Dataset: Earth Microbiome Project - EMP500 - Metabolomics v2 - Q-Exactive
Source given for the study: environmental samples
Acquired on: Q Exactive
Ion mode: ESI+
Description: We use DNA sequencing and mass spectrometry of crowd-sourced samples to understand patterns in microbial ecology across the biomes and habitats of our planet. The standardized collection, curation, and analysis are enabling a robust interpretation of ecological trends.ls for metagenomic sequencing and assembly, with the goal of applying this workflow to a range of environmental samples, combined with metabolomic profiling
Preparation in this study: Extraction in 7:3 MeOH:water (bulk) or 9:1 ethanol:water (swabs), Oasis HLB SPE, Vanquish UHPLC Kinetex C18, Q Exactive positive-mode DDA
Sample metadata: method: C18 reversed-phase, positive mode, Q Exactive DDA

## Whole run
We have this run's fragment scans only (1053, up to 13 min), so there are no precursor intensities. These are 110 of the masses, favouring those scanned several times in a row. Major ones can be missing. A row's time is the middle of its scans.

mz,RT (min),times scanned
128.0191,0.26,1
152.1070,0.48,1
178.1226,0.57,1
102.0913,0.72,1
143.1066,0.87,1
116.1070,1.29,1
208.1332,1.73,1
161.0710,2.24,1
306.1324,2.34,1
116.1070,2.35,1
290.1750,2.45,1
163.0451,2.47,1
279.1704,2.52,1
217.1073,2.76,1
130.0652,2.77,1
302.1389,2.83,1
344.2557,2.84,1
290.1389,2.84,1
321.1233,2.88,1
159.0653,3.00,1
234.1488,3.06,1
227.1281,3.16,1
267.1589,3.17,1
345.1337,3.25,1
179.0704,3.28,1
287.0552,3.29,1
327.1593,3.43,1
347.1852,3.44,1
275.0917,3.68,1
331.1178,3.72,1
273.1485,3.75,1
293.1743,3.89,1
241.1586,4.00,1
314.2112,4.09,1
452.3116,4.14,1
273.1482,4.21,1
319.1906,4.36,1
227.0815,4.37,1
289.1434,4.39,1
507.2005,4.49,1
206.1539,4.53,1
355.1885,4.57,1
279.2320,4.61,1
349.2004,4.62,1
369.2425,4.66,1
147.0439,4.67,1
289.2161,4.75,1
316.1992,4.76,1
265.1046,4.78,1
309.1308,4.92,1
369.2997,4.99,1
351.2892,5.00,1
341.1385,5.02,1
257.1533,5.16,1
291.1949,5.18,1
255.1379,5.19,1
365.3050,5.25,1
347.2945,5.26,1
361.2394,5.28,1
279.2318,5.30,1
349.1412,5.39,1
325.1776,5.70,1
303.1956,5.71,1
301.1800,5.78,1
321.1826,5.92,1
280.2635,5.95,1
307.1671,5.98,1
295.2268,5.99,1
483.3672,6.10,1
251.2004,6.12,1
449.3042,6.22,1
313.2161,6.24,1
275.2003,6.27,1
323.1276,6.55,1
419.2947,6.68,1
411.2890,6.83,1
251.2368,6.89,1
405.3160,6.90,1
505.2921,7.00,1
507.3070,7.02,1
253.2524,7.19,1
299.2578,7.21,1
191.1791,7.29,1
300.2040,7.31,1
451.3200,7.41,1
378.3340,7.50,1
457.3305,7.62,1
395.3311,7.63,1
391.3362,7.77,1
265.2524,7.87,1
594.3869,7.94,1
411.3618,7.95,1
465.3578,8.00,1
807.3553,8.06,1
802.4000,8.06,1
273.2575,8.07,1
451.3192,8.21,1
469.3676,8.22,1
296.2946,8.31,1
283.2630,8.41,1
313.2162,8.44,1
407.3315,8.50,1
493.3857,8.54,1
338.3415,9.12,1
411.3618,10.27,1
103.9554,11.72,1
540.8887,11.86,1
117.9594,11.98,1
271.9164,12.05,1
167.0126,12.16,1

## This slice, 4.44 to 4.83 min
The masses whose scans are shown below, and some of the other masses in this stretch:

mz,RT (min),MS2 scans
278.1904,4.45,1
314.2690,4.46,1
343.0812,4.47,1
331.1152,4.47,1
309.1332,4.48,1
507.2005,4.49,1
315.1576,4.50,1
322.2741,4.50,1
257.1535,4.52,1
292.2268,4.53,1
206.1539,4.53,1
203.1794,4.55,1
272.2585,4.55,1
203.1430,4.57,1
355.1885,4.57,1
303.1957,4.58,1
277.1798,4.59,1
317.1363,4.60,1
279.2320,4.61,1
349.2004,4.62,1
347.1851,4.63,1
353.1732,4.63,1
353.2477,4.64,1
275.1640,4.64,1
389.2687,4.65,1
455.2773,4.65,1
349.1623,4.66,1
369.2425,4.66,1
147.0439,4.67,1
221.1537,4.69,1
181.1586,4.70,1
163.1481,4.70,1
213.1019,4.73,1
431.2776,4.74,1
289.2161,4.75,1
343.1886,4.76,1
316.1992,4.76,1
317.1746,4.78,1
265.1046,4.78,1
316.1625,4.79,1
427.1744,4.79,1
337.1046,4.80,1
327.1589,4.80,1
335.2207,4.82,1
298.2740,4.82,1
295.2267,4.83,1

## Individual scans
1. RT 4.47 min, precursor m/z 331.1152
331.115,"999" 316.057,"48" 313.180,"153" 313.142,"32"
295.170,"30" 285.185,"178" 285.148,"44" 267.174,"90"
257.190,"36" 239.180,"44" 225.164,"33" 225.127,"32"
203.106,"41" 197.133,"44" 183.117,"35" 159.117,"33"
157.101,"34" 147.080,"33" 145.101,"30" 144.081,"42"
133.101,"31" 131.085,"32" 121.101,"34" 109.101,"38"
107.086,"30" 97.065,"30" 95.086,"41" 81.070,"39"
Ion C16H20NaO6+, likely [M+Na]+ of C16H20O6; structure open. Another ion of the same compound would help confirm this.

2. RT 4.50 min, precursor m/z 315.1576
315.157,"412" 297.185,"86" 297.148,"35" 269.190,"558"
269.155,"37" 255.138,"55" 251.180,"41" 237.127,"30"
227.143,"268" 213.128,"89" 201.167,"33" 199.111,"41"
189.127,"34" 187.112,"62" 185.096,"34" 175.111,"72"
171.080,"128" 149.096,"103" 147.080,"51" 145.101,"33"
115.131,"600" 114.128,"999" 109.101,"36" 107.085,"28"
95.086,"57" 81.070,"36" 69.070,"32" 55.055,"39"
Low-mass fragments fit 149.096 C10H13O+, 114.128 C7H16N+, 95.086 C7H11+.

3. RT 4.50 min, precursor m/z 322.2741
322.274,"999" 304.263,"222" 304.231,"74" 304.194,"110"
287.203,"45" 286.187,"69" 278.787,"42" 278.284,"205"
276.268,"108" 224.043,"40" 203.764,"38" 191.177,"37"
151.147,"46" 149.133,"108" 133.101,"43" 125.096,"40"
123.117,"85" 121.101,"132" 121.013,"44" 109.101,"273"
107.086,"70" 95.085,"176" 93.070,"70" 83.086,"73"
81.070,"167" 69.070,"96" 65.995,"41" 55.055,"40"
Ion formula C20H36NO2+; adduct and structure open.

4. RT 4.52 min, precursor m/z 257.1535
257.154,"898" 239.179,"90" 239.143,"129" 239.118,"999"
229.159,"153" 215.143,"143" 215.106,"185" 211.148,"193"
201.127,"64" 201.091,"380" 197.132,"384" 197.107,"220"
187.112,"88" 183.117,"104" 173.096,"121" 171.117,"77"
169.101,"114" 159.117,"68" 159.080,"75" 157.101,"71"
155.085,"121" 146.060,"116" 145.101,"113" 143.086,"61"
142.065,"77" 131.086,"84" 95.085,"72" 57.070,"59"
Ion formula C17H21O2+; adduct and structure open.

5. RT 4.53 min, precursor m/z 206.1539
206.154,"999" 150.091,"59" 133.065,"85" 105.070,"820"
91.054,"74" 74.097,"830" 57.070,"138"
Ion C13H20NO+, likely [M+H]+ of C13H19NO; structure open.
Structure candidates for C13H19NO [M+H]+, most likely first:
  0.49 N-(2-methylpropyl)-3-phenylpropanamide, CC(C)CNC(=O)CCc1ccccc1
  0.51 not listed

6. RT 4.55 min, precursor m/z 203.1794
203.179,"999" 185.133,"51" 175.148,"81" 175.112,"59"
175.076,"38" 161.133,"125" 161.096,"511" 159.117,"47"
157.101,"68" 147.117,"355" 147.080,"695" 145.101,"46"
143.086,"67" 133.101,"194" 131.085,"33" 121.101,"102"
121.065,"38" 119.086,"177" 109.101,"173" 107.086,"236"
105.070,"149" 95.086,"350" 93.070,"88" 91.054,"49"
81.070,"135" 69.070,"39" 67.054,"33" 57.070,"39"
Ion formula C15H23+; adduct and structure open.

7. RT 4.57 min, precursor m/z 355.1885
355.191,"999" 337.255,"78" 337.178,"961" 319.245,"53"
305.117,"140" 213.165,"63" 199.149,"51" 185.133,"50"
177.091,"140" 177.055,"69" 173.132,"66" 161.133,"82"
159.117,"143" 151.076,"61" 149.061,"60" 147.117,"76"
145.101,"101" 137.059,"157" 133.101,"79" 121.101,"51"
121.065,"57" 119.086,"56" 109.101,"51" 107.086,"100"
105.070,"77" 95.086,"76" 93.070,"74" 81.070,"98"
Candidate ion formulas, none certain: C15H32O7P+, score 0.29; C20H28NaO4+, score 0.14. Losses from the precursor: H2O to 337.178. Low-mass fragments fit 161.133 C12H17+, 107.086 C8H11+, 105.070 C8H9+, 95.086 C7H11+, 81.070 C6H9+.

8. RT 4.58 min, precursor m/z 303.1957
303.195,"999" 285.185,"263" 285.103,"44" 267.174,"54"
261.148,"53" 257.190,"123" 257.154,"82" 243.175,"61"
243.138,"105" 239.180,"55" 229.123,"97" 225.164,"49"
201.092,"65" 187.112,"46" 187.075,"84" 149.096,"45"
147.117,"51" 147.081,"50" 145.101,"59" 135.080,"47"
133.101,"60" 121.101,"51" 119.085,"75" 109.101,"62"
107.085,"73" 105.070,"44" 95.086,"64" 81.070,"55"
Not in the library, but it fragments like parthenolide (C=C1C(=O)OC2C1CCC(C)=CCCC1(C)OC21) offset by +54.0470 = +C4H6. 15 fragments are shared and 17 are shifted. Ion C19H27O3+, neutral C19H26O3. The scaffold is a hypothesis.

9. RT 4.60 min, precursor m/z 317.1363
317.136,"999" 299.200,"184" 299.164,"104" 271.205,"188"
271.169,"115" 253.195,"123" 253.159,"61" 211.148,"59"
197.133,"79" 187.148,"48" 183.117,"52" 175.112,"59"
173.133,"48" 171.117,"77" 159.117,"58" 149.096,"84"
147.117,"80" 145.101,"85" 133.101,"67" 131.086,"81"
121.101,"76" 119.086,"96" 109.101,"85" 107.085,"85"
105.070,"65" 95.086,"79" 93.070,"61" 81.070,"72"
Best ion formula, uncertain: C16H22NaO5+. Another ion of the same compound would help confirm this.

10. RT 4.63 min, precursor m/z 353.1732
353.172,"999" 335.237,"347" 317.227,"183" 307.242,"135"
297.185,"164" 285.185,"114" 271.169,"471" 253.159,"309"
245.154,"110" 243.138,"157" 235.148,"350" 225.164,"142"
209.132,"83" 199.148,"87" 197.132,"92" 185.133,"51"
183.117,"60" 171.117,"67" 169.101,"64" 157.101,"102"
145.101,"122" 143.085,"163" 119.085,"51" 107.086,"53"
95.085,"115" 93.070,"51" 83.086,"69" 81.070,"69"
Low-mass fragments fit 157.101 C12H13+, 143.085 C11H11+, 95.085 C7H11+, 83.086 C6H11+, 81.070 C6H9+.

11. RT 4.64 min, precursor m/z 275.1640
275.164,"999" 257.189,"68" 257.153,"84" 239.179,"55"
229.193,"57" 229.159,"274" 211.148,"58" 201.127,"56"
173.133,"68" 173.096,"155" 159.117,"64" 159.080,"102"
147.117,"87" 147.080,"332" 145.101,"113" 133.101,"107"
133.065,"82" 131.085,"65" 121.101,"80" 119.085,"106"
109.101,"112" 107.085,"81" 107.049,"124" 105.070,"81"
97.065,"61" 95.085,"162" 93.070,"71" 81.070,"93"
[M+H]+ of C17H22O3; a weak lead is Podocarpic acid, CC1(C(=O)O)CCCC2(C)c3cc(O)ccc3CCC12 or something close to it.
Structure candidates for C17H22O3 [M+H]+, most likely first:
  0.33 Podocarpic acid, CC1(C(=O)O)CCCC2(C)c3cc(O)ccc3CCC12
  0.16 13-Hydroxy-8,11,13-podocarpatrien-18-oic acid, CC1(C(=O)O)CCCC2(C)c3ccc(O)cc3CCC12
  0.51 not listed

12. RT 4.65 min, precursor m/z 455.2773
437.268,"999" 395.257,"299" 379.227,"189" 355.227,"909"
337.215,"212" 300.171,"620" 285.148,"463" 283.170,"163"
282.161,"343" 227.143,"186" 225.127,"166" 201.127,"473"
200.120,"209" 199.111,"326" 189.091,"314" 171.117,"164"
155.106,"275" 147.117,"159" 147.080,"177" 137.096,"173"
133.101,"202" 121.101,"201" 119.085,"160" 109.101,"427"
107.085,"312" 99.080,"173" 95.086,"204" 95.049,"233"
Best ion formula, uncertain: C28H39O5+.

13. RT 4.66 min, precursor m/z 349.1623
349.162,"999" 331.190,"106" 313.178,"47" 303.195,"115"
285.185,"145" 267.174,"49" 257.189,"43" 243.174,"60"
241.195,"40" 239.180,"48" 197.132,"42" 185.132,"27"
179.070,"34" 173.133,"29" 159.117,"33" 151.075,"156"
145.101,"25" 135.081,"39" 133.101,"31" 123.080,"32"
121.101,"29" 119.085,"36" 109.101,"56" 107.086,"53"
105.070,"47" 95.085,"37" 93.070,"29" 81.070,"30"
Best ion formula, uncertain: C17H26NaO6+. Another ion of the same compound would help confirm this.

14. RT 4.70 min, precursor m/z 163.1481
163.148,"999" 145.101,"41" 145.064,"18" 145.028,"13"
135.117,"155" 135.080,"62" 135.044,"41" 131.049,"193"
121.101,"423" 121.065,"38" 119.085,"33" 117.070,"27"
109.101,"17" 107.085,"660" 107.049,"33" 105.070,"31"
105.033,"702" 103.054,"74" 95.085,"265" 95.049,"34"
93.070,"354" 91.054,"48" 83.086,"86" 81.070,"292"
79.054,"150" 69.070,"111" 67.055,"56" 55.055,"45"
Ion formula C12H19+; adduct and structure open.

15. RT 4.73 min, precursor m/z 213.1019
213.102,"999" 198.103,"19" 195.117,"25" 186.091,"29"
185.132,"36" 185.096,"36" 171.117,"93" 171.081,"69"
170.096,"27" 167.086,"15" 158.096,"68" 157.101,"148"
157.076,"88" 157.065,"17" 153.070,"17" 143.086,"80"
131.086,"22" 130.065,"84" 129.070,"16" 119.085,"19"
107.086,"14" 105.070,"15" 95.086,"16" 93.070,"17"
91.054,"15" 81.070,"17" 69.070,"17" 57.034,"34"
[M+H]+ of C13H12N2O; best candidate, uncertain: 1,3-Diphenylurea, O=C(Nc1ccccc1)Nc1ccccc1. A better scan would help confirm this.
Structure candidates for C13H12N2O [M+H]+, most likely first:
  0.69 1,3-Diphenylurea, O=C(Nc1ccccc1)Nc1ccccc1
  0.31 not listed

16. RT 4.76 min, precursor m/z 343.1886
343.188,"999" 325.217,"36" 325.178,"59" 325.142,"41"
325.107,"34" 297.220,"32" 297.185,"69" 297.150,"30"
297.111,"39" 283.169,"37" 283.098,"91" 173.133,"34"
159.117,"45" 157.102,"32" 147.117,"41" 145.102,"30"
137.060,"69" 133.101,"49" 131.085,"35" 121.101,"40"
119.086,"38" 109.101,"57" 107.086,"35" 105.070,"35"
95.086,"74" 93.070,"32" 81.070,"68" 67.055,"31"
Best ion formula, uncertain: C19H28NaO4+. Another ion of the same compound would help confirm this.

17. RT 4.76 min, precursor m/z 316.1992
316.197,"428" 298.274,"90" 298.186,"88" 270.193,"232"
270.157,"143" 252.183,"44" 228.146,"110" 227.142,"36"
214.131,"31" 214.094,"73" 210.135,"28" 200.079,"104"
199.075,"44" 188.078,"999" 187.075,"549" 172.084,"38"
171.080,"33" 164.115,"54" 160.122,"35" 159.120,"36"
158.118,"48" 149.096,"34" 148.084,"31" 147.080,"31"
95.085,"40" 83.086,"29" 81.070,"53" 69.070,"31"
Losses from the precursor: CH2O2 to 270.193, C2H6O to 270.157. Low-mass fragments fit 81.070 C6H9+.

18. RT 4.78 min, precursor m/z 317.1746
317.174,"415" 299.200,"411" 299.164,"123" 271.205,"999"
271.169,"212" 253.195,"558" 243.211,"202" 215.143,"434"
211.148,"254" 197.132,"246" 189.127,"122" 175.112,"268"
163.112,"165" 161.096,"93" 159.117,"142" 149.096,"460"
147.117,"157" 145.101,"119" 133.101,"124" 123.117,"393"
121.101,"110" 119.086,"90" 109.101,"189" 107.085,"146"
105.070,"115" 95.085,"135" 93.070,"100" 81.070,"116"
Ion formula C19H25O4+; adduct and structure open.

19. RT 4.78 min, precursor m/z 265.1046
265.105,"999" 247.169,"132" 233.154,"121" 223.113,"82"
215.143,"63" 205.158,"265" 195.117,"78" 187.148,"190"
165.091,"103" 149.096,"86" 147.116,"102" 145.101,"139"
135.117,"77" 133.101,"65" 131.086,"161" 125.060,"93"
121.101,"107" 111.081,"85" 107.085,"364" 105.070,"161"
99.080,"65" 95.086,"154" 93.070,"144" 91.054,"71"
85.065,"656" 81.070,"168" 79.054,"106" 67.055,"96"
Ion C12H18NaO5+, likely [M+Na]+ of C12H18O5; structure open. A better scan would help confirm this.

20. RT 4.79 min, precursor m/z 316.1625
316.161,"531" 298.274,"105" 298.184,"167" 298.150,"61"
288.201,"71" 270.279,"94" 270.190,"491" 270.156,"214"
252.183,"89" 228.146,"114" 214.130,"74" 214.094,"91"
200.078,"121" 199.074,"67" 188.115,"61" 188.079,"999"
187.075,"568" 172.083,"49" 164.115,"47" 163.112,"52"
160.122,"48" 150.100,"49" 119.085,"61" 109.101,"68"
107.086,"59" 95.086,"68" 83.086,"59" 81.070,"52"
Losses from the precursor: CH2O2 to 270.156. Low-mass fragments fit 119.085 C9H11+, 109.101 C8H13+, 107.086 C8H11+, 95.086 C7H11+, 83.086 C6H11+.

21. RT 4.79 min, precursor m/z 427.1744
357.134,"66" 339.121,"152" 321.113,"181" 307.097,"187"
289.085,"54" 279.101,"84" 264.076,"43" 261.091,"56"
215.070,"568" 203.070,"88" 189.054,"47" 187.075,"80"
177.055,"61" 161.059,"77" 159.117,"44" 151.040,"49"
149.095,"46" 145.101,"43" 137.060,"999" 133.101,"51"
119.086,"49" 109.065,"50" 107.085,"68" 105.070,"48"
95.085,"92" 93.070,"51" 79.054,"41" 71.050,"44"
Ion C24H27O7+, likely [M+H]+ of C24H26O7; structure open.
Structure candidates for C24H26O7 [M+H]+, most likely first:
  0.12 CCCC(=O)OCC1c2cc(C=CC=O)cc(OC)c2OC1c1ccc(O)c(OC)c1 (in silico)
  0.88 not listed

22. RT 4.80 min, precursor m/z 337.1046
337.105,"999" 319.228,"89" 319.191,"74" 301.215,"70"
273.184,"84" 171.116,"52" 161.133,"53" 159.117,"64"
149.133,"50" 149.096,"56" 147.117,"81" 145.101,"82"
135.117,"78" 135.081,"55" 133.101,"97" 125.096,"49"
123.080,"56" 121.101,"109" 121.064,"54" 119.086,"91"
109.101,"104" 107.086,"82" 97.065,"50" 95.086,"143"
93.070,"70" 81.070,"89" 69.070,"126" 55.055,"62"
Ion C18H18NaO5+, likely [M+Na]+ of C18H18O5; structure open. Another ion of the same compound would help confirm this.

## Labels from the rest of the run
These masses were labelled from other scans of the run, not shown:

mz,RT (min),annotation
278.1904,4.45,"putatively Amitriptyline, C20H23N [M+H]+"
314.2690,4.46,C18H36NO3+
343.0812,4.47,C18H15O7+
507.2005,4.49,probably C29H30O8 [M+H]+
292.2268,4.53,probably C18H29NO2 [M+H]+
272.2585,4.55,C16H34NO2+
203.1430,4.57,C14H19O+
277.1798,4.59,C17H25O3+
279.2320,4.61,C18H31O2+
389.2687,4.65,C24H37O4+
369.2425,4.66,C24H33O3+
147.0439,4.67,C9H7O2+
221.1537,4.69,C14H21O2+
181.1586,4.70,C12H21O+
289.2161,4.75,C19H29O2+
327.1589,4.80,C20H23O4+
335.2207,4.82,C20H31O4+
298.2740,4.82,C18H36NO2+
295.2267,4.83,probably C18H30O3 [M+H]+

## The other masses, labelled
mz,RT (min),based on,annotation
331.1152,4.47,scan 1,probably C16H20O6 [M+Na]+
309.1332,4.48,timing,probably [M+H]+ of the molecule that gives 331.1152 (C16H20O6)
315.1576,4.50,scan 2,not assigned
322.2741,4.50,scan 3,C20H36NO2+
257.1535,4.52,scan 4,C17H21O2+
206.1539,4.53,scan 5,probably C13H19NO [M+H]+
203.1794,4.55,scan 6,C15H23+
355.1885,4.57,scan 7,not assigned
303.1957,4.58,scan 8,C19H27O3+
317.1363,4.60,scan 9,tentatively C16H22NaO5+
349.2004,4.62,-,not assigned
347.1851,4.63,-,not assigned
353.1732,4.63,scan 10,not assigned
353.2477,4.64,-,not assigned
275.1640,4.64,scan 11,"tentatively Podocarpic acid or an isomer, C17H22O3 [M+H]+"
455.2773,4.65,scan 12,tentatively C28H39O5+
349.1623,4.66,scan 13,tentatively C17H26NaO6+
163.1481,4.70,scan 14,C12H19+
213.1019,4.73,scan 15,"tentatively 1,3-Diphenylurea, C13H12N2O [M+H]+, usually a lab contaminant"
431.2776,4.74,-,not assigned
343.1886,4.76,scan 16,tentatively C19H28NaO4+
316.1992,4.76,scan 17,not assigned
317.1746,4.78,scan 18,C19H25O4+
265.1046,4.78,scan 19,probably C12H18O5 [M+Na]+
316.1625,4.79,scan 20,not assigned
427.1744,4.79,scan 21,probably C24H26O7 [M+H]+
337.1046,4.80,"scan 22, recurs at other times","probably C18H18O5 [M+Na]+ (perhaps background, or a peak's tail)"

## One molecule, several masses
- At 4.47 min, 2 masses probably come from one molecule, C16H20O6: 331.1152 [M+Na]+ and 309.1332 [M+H]+.